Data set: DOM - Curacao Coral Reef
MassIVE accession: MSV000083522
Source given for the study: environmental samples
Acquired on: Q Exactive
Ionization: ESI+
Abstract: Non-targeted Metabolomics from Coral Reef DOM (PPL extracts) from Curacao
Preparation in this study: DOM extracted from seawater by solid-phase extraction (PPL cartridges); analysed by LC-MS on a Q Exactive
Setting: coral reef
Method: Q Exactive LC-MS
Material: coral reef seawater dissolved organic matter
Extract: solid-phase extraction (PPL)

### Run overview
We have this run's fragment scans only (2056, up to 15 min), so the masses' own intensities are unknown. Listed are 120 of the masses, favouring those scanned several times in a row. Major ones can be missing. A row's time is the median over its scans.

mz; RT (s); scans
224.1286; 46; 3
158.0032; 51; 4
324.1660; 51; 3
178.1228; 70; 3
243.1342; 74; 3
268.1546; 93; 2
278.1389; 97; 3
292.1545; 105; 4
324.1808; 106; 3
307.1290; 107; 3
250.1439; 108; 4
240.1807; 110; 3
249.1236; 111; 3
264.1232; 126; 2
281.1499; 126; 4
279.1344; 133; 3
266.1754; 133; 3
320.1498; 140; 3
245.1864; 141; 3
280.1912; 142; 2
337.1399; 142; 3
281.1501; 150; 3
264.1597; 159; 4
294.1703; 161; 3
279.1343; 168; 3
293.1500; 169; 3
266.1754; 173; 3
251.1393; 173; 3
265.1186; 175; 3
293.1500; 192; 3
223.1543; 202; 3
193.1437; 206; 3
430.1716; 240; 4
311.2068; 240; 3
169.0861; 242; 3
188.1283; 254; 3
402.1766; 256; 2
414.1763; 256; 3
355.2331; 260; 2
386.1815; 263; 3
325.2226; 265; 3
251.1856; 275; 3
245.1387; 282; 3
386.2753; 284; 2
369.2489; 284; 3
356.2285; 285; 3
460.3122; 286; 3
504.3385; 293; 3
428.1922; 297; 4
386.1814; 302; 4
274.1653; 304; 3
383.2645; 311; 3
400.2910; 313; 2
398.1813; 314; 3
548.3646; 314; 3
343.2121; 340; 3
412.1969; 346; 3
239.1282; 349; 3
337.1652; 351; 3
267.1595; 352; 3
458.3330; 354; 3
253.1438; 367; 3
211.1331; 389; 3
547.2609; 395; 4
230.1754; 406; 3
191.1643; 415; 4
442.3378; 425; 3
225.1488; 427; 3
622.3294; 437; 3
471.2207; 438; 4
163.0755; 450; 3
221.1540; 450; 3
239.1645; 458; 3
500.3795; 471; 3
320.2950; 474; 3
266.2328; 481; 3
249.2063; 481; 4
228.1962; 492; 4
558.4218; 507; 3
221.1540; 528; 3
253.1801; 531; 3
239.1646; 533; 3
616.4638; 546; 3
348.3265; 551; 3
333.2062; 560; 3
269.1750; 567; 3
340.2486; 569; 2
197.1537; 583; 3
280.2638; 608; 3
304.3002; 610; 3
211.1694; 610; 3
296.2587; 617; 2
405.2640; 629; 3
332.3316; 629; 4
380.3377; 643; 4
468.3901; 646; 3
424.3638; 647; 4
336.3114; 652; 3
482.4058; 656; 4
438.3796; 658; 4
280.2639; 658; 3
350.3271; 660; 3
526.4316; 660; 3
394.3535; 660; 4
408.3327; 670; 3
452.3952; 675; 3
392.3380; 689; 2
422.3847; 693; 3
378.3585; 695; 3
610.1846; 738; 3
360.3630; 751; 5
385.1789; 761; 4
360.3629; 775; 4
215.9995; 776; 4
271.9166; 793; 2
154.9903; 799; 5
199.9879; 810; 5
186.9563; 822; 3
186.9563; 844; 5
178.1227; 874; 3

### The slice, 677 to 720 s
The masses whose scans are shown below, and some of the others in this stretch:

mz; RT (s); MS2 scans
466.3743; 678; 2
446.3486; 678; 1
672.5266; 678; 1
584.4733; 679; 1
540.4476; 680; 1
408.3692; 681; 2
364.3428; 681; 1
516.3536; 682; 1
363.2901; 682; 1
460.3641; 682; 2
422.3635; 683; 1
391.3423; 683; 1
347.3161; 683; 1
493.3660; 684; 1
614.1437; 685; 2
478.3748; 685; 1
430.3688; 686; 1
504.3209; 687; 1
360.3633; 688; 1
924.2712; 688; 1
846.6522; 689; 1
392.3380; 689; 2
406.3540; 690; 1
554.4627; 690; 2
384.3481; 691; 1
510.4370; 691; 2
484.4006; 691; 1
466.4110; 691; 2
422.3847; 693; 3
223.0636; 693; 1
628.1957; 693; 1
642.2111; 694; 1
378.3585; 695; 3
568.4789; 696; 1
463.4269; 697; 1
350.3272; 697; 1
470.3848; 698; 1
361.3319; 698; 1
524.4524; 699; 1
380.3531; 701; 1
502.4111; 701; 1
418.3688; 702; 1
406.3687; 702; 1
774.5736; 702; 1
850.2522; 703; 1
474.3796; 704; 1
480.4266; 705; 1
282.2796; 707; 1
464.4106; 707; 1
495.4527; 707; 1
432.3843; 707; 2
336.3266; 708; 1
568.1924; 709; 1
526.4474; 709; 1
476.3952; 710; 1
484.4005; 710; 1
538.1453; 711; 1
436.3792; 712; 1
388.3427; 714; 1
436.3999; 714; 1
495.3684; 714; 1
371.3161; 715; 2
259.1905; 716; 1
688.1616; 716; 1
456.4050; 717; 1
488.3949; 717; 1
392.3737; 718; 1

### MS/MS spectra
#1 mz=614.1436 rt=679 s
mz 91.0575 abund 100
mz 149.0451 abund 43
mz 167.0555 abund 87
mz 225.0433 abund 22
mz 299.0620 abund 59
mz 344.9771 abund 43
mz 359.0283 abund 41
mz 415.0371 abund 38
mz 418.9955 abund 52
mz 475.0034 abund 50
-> Reads as siloxane background ion. Estimated probability 0.95.

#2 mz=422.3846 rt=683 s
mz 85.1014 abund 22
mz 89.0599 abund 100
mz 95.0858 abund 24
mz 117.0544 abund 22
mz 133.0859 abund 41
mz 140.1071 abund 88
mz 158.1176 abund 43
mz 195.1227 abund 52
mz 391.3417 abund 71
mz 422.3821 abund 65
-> Composition C23H52NO5+; not identified further. A better scan would help confirm this. Estimated probability 0.97.
Peaks: 422.3821 = C23H52NO5+ precursor | 391.3417 = C22H47O5+ | 195.1227 = C8H19O5+ | 158.1176 = C8H16NO2+ | 117.0544 = C5H9O3+ | 95.0858 = C7H11+ | 85.1014 = C6H13+

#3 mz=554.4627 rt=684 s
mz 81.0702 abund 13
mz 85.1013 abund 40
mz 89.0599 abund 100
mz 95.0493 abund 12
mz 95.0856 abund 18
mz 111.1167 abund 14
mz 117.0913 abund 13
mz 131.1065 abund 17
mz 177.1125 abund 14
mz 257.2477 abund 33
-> Ion C29H64NO8+, likely [M+NH4]+ of C29H60O8; structure open. Estimated probability 0.97.
Possible structures for C29H60O8 [M+NH4]+ (probability): CCCCCCCCCCCCOCCOCCOCCOCCOCCOCCOCCOC(C)C, p=0.21 | other, p=0.79
Peaks: 257.2477 = C16H33O2+ | 131.1065 = C7H15O2+ | 117.0913 = C6H13O2+ | 111.1167 = C8H15+ | 95.0856 = C7H11+ | 95.0493 = C6H7O+ | 85.1013 = C6H13+ | 81.0702 = C6H9+

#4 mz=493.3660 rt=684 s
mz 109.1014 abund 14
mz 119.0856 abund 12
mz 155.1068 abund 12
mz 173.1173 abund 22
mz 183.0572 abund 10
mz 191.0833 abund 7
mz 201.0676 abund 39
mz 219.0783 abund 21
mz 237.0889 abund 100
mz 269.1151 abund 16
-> Formula candidates: C26H54O6P+, score 0.77. If right, neutral C26H53O6P, [M+H]+. Under C26H54O6P+: assigned product ions: 269.1151 C10H22O6P+, 237.0889 C9H18O5P+, 219.0783 C9H16O4P+, 201.0676 C9H14O3P+, 191.0833 C8H16O3P+, 173.1173 C9H17O3+, 155.1068 C9H15O2+, 119.0856 C9H11+, 109.1014 C8H13+.

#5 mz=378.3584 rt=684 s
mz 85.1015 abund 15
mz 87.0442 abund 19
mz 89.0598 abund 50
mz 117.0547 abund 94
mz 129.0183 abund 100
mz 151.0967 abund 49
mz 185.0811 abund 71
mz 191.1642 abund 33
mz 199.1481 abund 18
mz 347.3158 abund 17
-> Ion C21H48NO4+, likely [M+NH4]+ of C21H44O4; structure open. Estimated probability 0.89. Likely class: Organooxygen compounds. A better scan would help confirm this.
Possible structures for C21H44O4 [M+NH4]+ (probability): 2-[2-(2-pentadecoxyethoxy)ethoxy]ethanol, CCCCCCCCCCCCCCCOCCOCCOCCO, p=0.41 | other, p=0.59
Peaks: 347.3158 = C20H43O4+ | 191.1642 = C10H23O3+ | 151.0967 = C6H15O4+ | 117.0547 = C5H9O3+ | 87.0442 = C4H7O2+ | 85.1015 = C6H13+

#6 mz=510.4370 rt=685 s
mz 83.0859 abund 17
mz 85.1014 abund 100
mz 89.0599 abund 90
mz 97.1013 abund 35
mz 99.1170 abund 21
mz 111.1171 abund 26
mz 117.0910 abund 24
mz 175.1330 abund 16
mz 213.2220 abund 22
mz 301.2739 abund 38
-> Tentatively CCCCCCCCCCCCCCCOCCOCCOCCOCCOCCOCCO or a related isomer (C27H56O7, [M+NH4]+). Estimated probability 0.52.
Peaks: 213.2220 = C14H29O+ | 175.1330 = C9H19O3+ | 117.0910 = C6H13O2+ | 111.1171 = C8H15+ | 99.1170 = C7H15+ | 97.1013 = C7H13+ | 85.1014 = C6H13+ | 83.0859 = C6H11+

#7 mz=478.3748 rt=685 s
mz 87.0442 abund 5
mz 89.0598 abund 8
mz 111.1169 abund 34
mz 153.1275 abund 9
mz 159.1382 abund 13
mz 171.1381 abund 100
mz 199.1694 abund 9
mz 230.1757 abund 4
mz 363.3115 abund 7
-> Ion C25H52NO7+, likely [M+NH4]+ of C25H48O7; structure open. A better scan would help confirm this. Estimated probability 0.78.
Peaks: 363.3115 = C20H43O5+ | 230.1757 = C12H24NO3+ | 199.1694 = C12H23O2+ | 171.1381 = C10H19O2+ | 159.1382 = C9H19O2+ | 153.1275 = C10H17O+ | 111.1169 = C8H15+ | 87.0442 = C4H7O2+

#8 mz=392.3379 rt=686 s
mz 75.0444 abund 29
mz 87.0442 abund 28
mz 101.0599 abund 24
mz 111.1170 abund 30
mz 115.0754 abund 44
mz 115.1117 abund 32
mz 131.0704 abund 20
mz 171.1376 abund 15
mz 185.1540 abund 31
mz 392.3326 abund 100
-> Formula candidates: C21H46NO5+, score 0.83. Under C21H46NO5+: assigned ions: 185.1540 C11H21O2+, 171.1376 C10H19O2+, 131.0704 C6H11O3+, 115.1117 C7H15O+, 115.0754 C6H11O2+, 111.1170 C8H15+, 101.0599 C5H9O2+, 87.0442 C4H7O2+, 75.0444 C3H7O2+.

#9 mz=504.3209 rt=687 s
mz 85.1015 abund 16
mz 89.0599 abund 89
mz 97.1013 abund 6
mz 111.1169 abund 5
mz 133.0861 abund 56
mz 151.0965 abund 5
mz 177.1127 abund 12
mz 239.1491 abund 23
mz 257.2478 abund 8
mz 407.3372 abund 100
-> [M+NH4]+ of C22H46O9S; probably C12-alkyl-5-ethoxy-sulfate, CCCCCCCCCCCCOCCOCCOCCOCCOCCOS(=O)(=O)O or a near isomer. Estimated probability 0.73.
Peaks: 407.3372 = C22H47O6+ | 257.2478 = C16H33O2+ | 239.1491 = C10H23O6+ | 177.1127 = C8H17O4+ | 151.0965 = C6H15O4+ | 133.0861 = C6H13O3+ | 111.1169 = C8H15+ | 97.1013 = C7H13+ | 89.0599 = C4H9O2+ | 85.1015 = C6H13+

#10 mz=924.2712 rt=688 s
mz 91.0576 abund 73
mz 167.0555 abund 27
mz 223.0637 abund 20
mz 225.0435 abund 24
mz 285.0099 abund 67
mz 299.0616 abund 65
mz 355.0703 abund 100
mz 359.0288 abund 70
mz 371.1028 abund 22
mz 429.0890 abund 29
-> Reads as siloxane background ion. Estimated probability 0.95.

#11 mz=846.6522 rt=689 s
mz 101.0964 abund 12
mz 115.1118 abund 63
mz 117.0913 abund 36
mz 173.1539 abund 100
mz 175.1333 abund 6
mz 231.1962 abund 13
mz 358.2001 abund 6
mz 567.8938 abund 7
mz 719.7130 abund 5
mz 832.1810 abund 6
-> Ion C43H92NO14+, likely [M+NH4]+ of C43H88O14; structure open. Estimated probability 0.82.
Possible structures for C43H88O14 [M+NH4]+ (probability): CCCCOCC(C)OCC(C)OCC(C)OCC(C)OCC(C)OCC(C)OCC(C)OCC(C)OCC(C)OCC(C)OCC(C)OCC(C)OCC(C)O (in silico), p=0.17 | CCCCOC(C)COC(C)COC(C)COC(C)COC(C)COC(C)COC(C)COC(C)COC(C)COC(C)COC(C)COC(C)COC(C)CO, p=0.09 | other, p=0.74
Peaks: 231.1962 = C13H27O3+ | 175.1333 = C9H19O3+ | 173.1539 = C10H21O2+ | 117.0913 = C6H13O2+ | 115.1118 = C7H15O+ | 101.0964 = C6H13O+

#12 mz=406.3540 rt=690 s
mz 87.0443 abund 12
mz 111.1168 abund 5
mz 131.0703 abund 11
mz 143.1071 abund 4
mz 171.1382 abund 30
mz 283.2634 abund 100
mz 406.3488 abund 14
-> Ion formula probably C22H48NO5+. A better scan would help confirm this. Much of the strong signal is not assigned to this ion.

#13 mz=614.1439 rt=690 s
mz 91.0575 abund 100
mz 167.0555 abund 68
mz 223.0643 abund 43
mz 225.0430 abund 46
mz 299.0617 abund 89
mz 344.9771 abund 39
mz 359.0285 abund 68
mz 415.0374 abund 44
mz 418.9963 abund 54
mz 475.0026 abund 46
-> Reads as siloxane background ion. Estimated probability 0.95.

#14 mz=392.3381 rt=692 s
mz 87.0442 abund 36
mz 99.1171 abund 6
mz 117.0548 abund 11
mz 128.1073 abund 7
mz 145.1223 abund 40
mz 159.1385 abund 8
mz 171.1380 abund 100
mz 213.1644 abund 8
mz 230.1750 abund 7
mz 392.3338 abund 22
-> Ion C21H46NO5+, likely [M+NH4]+ of C21H42O5; structure open. A better scan would help confirm this. Estimated probability 0.77.
Possible structures for C21H42O5 [M+NH4]+ (probability): CCCCCCCCCCCCCCOCCOCCOCC(=O)OC (in silico), p=0.12 | other, p=0.88
Peaks: 392.3338 = C21H46NO5+ precursor | 213.1644 = C16H21+ | 171.1380 = C10H19O2+ | 159.1385 = C9H19O2+ | 145.1223 = C8H17O2+ | 117.0548 = C5H9O3+ | 99.1171 = C7H15+ | 87.0442 = C4H7O2+

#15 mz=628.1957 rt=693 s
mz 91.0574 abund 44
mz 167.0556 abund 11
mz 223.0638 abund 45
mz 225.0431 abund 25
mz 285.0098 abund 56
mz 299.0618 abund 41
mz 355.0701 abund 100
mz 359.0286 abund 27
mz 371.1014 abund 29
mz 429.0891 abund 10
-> Reads as siloxane background ion. Estimated probability 0.95.

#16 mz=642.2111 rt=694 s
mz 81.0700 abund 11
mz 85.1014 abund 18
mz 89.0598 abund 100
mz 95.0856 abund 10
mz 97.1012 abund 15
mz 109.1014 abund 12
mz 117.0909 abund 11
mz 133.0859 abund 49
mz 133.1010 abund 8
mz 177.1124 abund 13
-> Small ions: 133.1010 C10H13+, 133.0859 C6H13O3+, 117.0909 C6H13O2+, 109.1014 C8H13+, 97.1012 C7H13+, 95.0856 C7H11+, 89.0598 C4H9O2+, 85.1014 C6H13+, 81.0700 C6H9+. Commonly read as 133.0859 (polyethylene glycol unit), 89.0598 (polyethylene glycol unit), though other structures fit. Formula candidates: C32H37NO11P+, score 0.08.

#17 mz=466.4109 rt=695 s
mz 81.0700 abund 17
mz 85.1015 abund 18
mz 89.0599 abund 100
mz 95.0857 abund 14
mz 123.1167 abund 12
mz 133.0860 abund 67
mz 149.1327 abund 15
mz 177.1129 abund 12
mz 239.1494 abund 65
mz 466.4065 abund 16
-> Ion C25H56NO6+, likely [M+NH4]+ of C25H52O6; structure open. Estimated probability 0.90. Likely class: Organooxygen compounds. A better scan would help confirm this.
Possible structures for C25H52O6 [M+NH4]+ (probability): CCCCCCCCCCCCOCCOCCOCC(C)OCC(C)OCC(C)O (in silico), p=0.09 | CCCCCCCCCCCCOCC(C)OCC(C)OCC(C)OCCOCCO, p=0.05 | other, p=0.86
Peaks: 466.4065 = C25H56NO6+ precursor | 239.1494 = C10H23O6+ | 149.1327 = C11H17+ | 123.1167 = C9H15+ | 95.0857 = C7H11+ | 85.1015 = C6H13+ | 81.0700 = C6H9+

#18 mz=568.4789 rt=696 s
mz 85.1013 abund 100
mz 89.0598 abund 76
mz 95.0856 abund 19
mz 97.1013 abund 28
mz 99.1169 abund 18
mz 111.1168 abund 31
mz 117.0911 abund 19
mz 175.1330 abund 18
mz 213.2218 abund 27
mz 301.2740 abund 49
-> Tentatively CCCCCCCCCCCCOCC(C)OCC(C)OCC(C)OCC(C)OCCOCCOCCO or a related isomer (C30H62O8, [M+NH4]+). Estimated probability 0.51.
Peaks: 301.2740 = C18H37O3+ | 213.2218 = C14H29O+ | 175.1330 = C9H19O3+ | 117.0911 = C6H13O2+ | 111.1168 = C8H15+ | 99.1169 = C7H15+ | 97.1013 = C7H13+ | 95.0856 = C7H11+ | 85.1013 = C6H13+

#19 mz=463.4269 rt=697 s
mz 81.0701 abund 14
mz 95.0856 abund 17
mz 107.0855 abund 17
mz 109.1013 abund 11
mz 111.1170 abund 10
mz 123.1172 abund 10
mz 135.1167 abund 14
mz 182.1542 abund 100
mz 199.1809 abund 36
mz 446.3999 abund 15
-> Composition C29H55N2O2+; not identified further. A better scan would help confirm this. Estimated probability 0.97.
Peaks: 446.3999 = C29H52NO2+ | 199.1809 = C11H23N2O+ | 182.1542 = C11H20NO+ | 135.1167 = C10H15+ | 123.1172 = C9H15+ | 111.1170 = C8H15+ | 109.1013 = C8H13+ | 107.0855 = C8H11+ | 95.0856 = C7H11+ | 81.0701 = C6H9+

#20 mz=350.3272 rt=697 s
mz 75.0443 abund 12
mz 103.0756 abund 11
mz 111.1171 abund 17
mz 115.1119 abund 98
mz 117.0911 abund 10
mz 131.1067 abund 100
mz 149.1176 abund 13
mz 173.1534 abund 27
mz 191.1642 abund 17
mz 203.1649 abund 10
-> Ion formula probably C19H44NO4+. Estimated probability 0.55.
Peaks: 191.1642 = C10H23O3+ | 173.1534 = C10H21O2+ | 149.1176 = C7H17O3+ | 131.1067 = C7H15O2+ | 117.0911 = C6H13O2+ | 115.1119 = C7H15O+ | 111.1171 = C8H15+ | 103.0756 = C5H11O2+ | 75.0443 = C3H7O2+

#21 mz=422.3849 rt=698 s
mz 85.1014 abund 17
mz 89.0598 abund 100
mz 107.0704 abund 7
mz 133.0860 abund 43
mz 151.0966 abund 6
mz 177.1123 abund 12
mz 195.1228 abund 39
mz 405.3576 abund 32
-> Tentatively 2-[2-[2-(2-pentadecoxyethoxy)ethoxy]ethoxy]ethanol, CCCCCCCCCCCCCCCOCCOCCOCCOCCO or a related isomer (C23H48O5, [M+NH4]+). Estimated probability 0.52.
Peaks: 405.3576 = C23H49O5+ | 195.1228 = C8H19O5+ | 151.0966 = C6H15O4+ | 107.0704 = C4H11O3+ | 85.1014 = C6H13+

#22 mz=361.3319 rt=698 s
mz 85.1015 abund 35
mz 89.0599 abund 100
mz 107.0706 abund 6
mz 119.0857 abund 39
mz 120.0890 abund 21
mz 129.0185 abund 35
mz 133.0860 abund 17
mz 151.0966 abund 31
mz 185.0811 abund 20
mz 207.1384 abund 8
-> This mass peaks at the same time as that of scan 5, and the two masses fit one molecule, C21H44O4, as [M+NH4]+ there and [M+H]+ here. [M+H]+ of C21H44O4; probably 2-[2-(2-pentadecoxyethoxy)ethoxy]ethanol, CCCCCCCCCCCCCCCOCCOCCOCCO or a near isomer. Estimated probability 0.71.
Peaks: 151.0966 = C6H15O4+ | 119.0857 = C9H11+ | 107.0706 = C4H11O3+ | 85.1015 = C6H13+

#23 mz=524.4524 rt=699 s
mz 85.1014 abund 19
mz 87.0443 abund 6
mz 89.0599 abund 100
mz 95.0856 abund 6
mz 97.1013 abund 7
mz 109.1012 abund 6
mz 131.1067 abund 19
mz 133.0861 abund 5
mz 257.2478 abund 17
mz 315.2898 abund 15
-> Tentatively CCCCCCCCCCCCCCOCC(C)OCC(C)OCCOCCOCCOCCO or a related isomer (C28H58O7, [M+NH4]+). Estimated probability 0.51.
Peaks: 257.2478 = C16H33O2+ | 131.1067 = C7H15O2+ | 109.1012 = C8H13+ | 97.1013 = C7H13+ | 95.0856 = C7H11+ | 87.0443 = C4H7O2+ | 85.1014 = C6H13+

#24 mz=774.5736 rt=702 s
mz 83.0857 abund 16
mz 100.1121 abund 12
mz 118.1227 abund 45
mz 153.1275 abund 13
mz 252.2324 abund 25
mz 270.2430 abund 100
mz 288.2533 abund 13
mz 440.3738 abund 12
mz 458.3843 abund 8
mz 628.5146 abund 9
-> Tentatively Rhizoleucinoside, CCCCCCCC(CC(=O)NC(CO)CC(C)C)OC(=O)CC(CCCCCCC)OC(=O)CC(CCCCCCC)OC1OC(C)C(O)C(O)C1O or a related isomer (C42H79NO11, [M+H]+). Estimated probability 0.53.
Peaks: 628.5146 = C36H70NO7+ | 458.3843 = C26H52NO5+ | 440.3738 = C26H50NO4+ | 288.2533 = C16H34NO3+ | 270.2430 = C16H32NO2+ | 252.2324 = C16H30NO+ | 153.1275 = C10H17O+ | 118.1227 = C6H16NO+ | 100.1121 = C6H14N+ | 83.0857 = C6H11+

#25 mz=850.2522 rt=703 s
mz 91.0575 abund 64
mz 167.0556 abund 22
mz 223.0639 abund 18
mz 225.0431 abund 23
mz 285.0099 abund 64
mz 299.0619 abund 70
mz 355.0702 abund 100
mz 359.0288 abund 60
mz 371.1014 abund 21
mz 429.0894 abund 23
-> Reads as siloxane background ion. Estimated probability 0.95.

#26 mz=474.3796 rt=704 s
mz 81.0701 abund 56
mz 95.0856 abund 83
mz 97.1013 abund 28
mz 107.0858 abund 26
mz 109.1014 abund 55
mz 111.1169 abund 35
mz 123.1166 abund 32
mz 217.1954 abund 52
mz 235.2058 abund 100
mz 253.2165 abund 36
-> Composition C26H52NO6+; not identified further. A better scan would help confirm this. Estimated probability 0.97.
Peaks: 253.2165 = C16H29O2+ | 235.2058 = C16H27O+ | 217.1954 = C16H25+ | 123.1166 = C9H15+ | 111.1169 = C8H15+ | 109.1014 = C8H13+ | 107.0858 = C8H11+ | 97.1013 = C7H13+ | 95.0856 = C7H11+ | 81.0701 = C6H9+

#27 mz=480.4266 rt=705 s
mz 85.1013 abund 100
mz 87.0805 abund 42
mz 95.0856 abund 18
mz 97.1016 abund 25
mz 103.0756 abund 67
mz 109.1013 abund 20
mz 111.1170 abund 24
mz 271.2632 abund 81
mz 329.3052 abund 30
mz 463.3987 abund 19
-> Ion C26H58NO6+, likely [M+NH4]+ of C26H54O6; structure open. Estimated probability 0.84.
Possible structures for C26H54O6 [M+NH4]+ (probability): CCCCCCCCCCCCOCCOCC(C)OCC(C)OCC(C)OCC(C)O (in silico), p=0.10 | other, p=0.90
Peaks: 463.3987 = C26H55O6+ | 111.1170 = C8H15+ | 109.1013 = C8H13+ | 103.0756 = C5H11O2+ | 97.1016 = C7H13+ | 95.0856 = C7H11+ | 87.0805 = C5H11O+ | 85.1013 = C6H13+

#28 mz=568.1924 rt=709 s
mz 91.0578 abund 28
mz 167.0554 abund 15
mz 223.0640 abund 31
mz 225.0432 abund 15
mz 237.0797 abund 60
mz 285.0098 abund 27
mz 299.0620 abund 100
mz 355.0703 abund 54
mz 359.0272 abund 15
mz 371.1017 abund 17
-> Reads as siloxane background ion. Estimated probability 0.95.

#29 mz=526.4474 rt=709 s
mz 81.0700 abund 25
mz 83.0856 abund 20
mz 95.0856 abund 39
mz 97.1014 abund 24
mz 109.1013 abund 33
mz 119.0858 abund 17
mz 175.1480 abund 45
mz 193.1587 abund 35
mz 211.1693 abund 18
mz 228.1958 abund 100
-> Ion formula probably C31H60NO5+. This ion alone may not settle the call. Estimated probability 0.59.
Peaks: 228.1958 = C13H26NO2+ | 211.1693 = C13H23O2+ | 193.1587 = C13H21O+ | 175.1480 = C13H19+ | 119.0858 = C9H11+ | 109.1013 = C8H13+ | 97.1014 = C7H13+ | 95.0856 = C7H11+ | 83.0856 = C6H11+ | 81.0700 = C6H9+

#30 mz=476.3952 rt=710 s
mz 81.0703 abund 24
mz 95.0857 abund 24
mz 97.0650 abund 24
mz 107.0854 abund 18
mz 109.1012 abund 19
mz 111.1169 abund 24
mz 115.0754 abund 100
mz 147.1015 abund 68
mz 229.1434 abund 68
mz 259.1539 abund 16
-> Ion C26H54NO6+, likely [M+NH4]+ of C26H50O6; structure open. Estimated probability 0.72.
Peaks: 259.1539 = C13H23O5+ | 229.1434 = C12H21O4+ | 147.1015 = C7H15O3+ | 115.0754 = C6H11O2+ | 111.1169 = C8H15+ | 109.1012 = C8H13+ | 107.0854 = C8H11+ | 97.0650 = C6H9O+ | 95.0857 = C7H11+ | 81.0703 = C6H9+

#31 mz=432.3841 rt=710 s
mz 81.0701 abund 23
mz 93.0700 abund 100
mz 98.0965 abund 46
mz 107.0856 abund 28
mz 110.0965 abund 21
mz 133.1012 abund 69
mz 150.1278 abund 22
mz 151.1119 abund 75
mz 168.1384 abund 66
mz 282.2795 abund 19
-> Composition C28H50NO2+; not identified further. Estimated probability 0.95.
Peaks: 282.2795 = C18H36NO+ | 168.1384 = C10H18NO+ | 151.1119 = C10H15O+ | 150.1278 = C10H16N+ | 133.1012 = C10H13+ | 110.0965 = C7H12N+ | 107.0856 = C8H11+ | 98.0965 = C6H12N+ | 93.0700 = C7H9+ | 81.0701 = C6H9+

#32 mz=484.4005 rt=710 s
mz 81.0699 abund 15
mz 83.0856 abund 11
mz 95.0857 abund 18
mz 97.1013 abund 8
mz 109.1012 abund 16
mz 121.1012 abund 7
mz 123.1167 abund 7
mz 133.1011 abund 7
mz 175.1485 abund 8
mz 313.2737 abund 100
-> Ion formula probably C28H54NO5+. Estimated probability 0.63.
Peaks: 313.2737 = C19H37O3+ | 175.1485 = C13H19+ | 133.1011 = C10H13+ | 123.1167 = C9H15+ | 121.1012 = C9H13+ | 109.1012 = C8H13+ | 97.1013 = C7H13+ | 95.0857 = C7H11+ | 83.0856 = C6H11+ | 81.0699 = C6H9+

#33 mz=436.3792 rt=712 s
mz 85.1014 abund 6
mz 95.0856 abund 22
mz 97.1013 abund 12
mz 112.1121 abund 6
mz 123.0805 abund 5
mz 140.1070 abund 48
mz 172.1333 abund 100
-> Ion C27H50NO3+, likely [M+H]+ of C27H49NO3; structure open. Estimated probability 0.97.
Peaks: 172.1333 = C9H18NO2+ | 140.1070 = C8H14NO+ | 123.0805 = C8H11O+ | 112.1121 = C7H14N+ | 97.1013 = C7H13+ | 95.0856 = C7H11+ | 85.1014 = C6H13+

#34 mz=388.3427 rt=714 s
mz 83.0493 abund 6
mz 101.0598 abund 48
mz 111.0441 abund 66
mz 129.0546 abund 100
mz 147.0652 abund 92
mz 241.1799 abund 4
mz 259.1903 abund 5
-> Composition C22H46NO4+; not identified further. Estimated probability 1.00. Likely class: Fatty Acyls.
Peaks: 259.1903 = C14H27O4+ | 147.0652 = C6H11O4+ | 129.0546 = C6H9O3+ | 111.0441 = C6H7O2+ | 101.0598 = C5H9O2+ | 83.0493 = C5H7O+

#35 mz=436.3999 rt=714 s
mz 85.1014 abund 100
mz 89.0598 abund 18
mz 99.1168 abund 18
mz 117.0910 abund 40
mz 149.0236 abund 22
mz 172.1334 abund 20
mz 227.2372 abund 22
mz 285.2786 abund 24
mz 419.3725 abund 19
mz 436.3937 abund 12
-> Composition C24H54NO5+; not identified further. Estimated probability 1.00.
Peaks: 419.3725 = C24H51O5+ | 227.2372 = C15H31O+ | 172.1334 = C9H18NO2+ | 117.0910 = C6H13O2+ | 99.1168 = C7H15+ | 85.1014 = C6H13+

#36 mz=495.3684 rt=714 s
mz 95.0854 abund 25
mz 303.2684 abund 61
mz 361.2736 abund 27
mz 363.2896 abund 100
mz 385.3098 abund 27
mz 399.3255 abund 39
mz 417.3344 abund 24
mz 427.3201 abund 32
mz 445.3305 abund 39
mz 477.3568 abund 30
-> Ion C29H51O6+, likely [M+H]+ of C29H50O6; structure open. Estimated probability 0.95.
Peaks: 477.3568 = C29H49O5+ | 445.3305 = C28H45O4+ | 427.3201 = C28H43O3+ | 399.3255 = C27H43O2+ | 385.3098 = C26H41O2+ | 363.2896 = C23H39O3+ | 361.2736 = C23H37O3+ | 303.2684 = C21H35O+ | 95.0854 = C7H11+

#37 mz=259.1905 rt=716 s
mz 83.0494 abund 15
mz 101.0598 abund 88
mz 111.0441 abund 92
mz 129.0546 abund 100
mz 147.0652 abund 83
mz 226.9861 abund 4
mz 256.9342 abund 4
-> [M+H]+ of C14H26O4; probably Mono(2-ethylhexyl) adipate, CCCCC(CC)COC(=O)CCCCC(=O)O or a near isomer. Estimated probability 0.82.
Possible structures for C14H26O4 [M+H]+ (probability): Mono(2-ethylhexyl) adipate, CCCCC(CC)COC(=O)CCCCC(=O)O, p=0.25 | Diisobutyl adipate, CC(C)COC(=O)CCCCC(=O)OCC(C)C, p=0.04 | other, p=0.71
Peaks: 147.0652 = C6H11O4+ | 129.0546 = C6H9O3+ | 111.0441 = C6H7O2+ | 101.0598 = C5H9O2+ | 83.0494 = C5H7O+

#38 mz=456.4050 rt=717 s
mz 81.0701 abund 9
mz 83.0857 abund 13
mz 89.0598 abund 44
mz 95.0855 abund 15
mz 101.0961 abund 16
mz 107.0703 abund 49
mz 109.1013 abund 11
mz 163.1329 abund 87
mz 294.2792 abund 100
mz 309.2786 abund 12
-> Ion formula probably C27H54NO4+. Estimated probability 0.81.
Peaks: 309.2786 = C20H37O2+ | 294.2792 = C19H36NO+ | 163.1329 = C8H19O3+ | 109.1013 = C8H13+ | 107.0703 = C4H11O3+ | 101.0961 = C6H13O+ | 95.0855 = C7H11+ | 83.0857 = C6H11+ | 81.0701 = C6H9+

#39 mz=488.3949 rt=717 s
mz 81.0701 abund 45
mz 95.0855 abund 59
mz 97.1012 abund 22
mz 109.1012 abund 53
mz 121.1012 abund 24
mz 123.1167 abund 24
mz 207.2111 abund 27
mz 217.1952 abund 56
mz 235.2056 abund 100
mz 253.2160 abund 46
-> Ion C27H54NO6+, likely [M+NH4]+ of C27H50O6; structure open. Estimated probability 0.94.
Peaks: 253.2160 = C16H29O2+ | 235.2056 = C16H27O+ | 217.1952 = C16H25+ | 207.2111 = C15H27+ | 123.1167 = C9H15+ | 121.1012 = C9H13+ | 109.1012 = C8H13+ | 97.1012 = C7H13+ | 95.0855 = C7H11+ | 81.0701 = C6H9+

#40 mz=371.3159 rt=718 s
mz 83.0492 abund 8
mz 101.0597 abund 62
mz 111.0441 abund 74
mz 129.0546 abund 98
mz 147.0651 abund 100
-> [M+H]+, C22H42O4, CCCCC(CC)COC(=O)CCCCC(=O)OCC(CC)CCCC, Di(2-ethylhexyl) adipate [level 2] No standard was run, so an isomer is possible.
Peaks: 147.0651 = C6H11O4+ | 129.0546 = C6H9O3+ | 111.0441 = C6H7O2+ | 101.0597 = C5H9O2+ | 83.0492 = C5H7O+

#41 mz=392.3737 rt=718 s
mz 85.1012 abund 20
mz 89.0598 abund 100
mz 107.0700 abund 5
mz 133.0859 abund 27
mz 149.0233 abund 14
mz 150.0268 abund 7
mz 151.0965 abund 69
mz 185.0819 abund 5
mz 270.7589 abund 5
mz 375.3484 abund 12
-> [M+NH4]+ of C22H46O4; probably 2-[2-(2-hexadecoxyethoxy)ethoxy]ethanol, CCCCCCCCCCCCCCCCOCCOCCOCCO or a near isomer. Estimated probability 0.71.
Peaks: 151.0965 = C6H15O4+ | 107.0700 = C4H11O3+ | 85.1012 = C6H13+

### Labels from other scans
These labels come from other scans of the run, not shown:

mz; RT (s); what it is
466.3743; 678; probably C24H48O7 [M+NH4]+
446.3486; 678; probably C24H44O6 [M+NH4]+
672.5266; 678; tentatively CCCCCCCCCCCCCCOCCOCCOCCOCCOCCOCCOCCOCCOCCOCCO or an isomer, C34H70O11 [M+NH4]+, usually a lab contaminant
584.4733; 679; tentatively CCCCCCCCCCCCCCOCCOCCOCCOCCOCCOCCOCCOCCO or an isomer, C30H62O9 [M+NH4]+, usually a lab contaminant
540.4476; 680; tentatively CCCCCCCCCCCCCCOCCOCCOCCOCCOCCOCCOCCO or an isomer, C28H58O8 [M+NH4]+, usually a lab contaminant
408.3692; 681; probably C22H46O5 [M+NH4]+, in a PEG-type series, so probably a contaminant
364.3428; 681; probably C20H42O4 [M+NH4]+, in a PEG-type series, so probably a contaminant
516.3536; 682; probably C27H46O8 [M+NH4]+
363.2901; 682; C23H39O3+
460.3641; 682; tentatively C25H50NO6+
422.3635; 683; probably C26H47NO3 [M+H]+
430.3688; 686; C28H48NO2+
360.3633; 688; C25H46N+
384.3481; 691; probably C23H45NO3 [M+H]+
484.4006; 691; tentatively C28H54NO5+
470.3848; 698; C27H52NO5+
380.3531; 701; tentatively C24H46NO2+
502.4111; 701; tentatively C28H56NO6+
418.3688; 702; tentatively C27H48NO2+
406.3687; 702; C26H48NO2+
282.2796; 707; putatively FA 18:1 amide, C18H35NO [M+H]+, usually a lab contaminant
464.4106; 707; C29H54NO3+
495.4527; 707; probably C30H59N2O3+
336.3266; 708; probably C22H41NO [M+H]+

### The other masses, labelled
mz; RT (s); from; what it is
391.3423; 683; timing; probably [M+H]+ of the molecule that gives 408.3692 (C22H46O5), in a PEG-type series, so probably a contaminant
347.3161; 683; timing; probably [M+H]+ of the molecule that gives 364.3428 (C20H42O4), in a PEG-type series, so probably a contaminant
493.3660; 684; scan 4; unlabelled
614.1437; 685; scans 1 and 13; probably a siloxane background ion
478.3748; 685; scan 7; probably C25H48O7 [M+NH4]+
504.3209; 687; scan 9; likely C12-alkyl-5-ethoxy-sulfate or an isomer, C22H46O9S [M+NH4]+, usually a lab contaminant
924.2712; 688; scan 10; probably a siloxane background ion
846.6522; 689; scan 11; probably C43H88O14 [M+NH4]+
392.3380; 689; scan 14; probably C21H42O5 [M+NH4]+
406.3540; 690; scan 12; tentatively C22H48NO5+ (the spectrum may be mixed)
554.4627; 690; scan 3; probably C29H60O8 [M+NH4]+, in a PEG-type series, so probably a contaminant
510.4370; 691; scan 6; tentatively CCCCCCCCCCCCCCCOCCOCCOCCOCCOCCOCCO or an isomer, C27H56O7 [M+NH4]+, usually a lab contaminant
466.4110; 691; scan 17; probably C25H52O6 [M+NH4]+, in a PEG-type series, so probably a contaminant
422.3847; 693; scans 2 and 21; tentatively 2-[2-[2-(2-pentadecoxyethoxy)ethoxy]ethoxy]ethanol or an isomer, C23H48O5 [M+NH4]+, usually a lab contaminant
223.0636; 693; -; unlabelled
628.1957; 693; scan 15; probably a siloxane background ion
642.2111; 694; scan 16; unlabelled
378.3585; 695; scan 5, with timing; probably [M+NH4]+ of the molecule that gives 361.3319 (likely 2-[2-(2-pentadecoxyethoxy)ethoxy]ethanol or an isomer), usually a lab contaminant
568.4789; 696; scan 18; tentatively CCCCCCCCCCCCOCC(C)OCC(C)OCC(C)OCC(C)OCCOCCOCCO or an isomer, C30H62O8 [M+NH4]+, usually a lab contaminant
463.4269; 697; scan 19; probably C29H55N2O2+
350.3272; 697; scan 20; tentatively C19H44NO4+
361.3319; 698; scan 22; likely 2-[2-(2-pentadecoxyethoxy)ethoxy]ethanol or an isomer, C21H44O4 [M+H]+, usually a lab contaminant
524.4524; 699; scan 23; tentatively CCCCCCCCCCCCCCOCC(C)OCC(C)OCCOCCOCCOCCO or an isomer, C28H58O7 [M+NH4]+, usually a lab contaminant
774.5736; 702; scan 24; tentatively Rhizoleucinoside or an isomer, C42H79NO11 [M+H]+
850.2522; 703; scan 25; probably a siloxane background ion
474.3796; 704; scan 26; probably C26H52NO6+
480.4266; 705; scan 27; probably C26H54O6 [M+NH4]+, in a PEG-type series, so probably a contaminant
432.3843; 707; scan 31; C28H50NO2+
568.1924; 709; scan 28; probably a siloxane background ion
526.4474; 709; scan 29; tentatively C31H60NO5+
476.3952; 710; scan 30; probably C26H50O6 [M+NH4]+
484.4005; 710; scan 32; tentatively C28H54NO5+
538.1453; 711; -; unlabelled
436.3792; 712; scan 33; probably C27H49NO3 [M+H]+
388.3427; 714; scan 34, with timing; probably [M+NH4]+ of the molecule that gives 371.3161 (putatively Di(2-ethylhexyl) adipate), usually a lab contaminant
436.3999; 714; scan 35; C24H54NO5+, in a PEG-type series, so probably a contaminant
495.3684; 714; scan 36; probably C29H50O6 [M+H]+
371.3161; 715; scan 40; putatively Di(2-ethylhexyl) adipate, C22H42O4 [M+H]+, usually a lab contaminant
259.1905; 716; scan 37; likely Mono(2-ethylhexyl) adipate or an isomer, C14H26O4 [M+H]+, usually a lab contaminant
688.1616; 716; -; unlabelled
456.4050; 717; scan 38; tentatively C27H54NO4+
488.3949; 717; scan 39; probably C27H50O6 [M+NH4]+
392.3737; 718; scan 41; likely 2-[2-(2-hexadecoxyethoxy)ethoxy]ethanol or an isomer, C22H46O4 [M+NH4]+, usually a lab contaminant

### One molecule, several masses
- At 681 s, 2 masses probably come from one molecule, C22H46O5, in a PEG-type series, so probably a contaminant: 408.3692 [M+NH4]+ and 391.3423 [M+H]+.
- At 681 s, 2 masses probably come from one molecule, C20H42O4, in a PEG-type series, so probably a contaminant: 364.3428 [M+NH4]+ and 347.3161 [M+H]+.
- At 698 s, 2 masses probably come from one molecule, likely 2-[2-(2-pentadecoxyethoxy)ethoxy]ethanol or an isomer (C21H44O4), usually a lab contaminant: 361.3319 [M+H]+ and 378.3585 [M+NH4]+.
- At 715 s, 2 masses probably come from one molecule, putatively Di(2-ethylhexyl) adipate (C22H42O4), usually a lab contaminant: 371.3161 [M+H]+ and 388.3427 [M+NH4]+.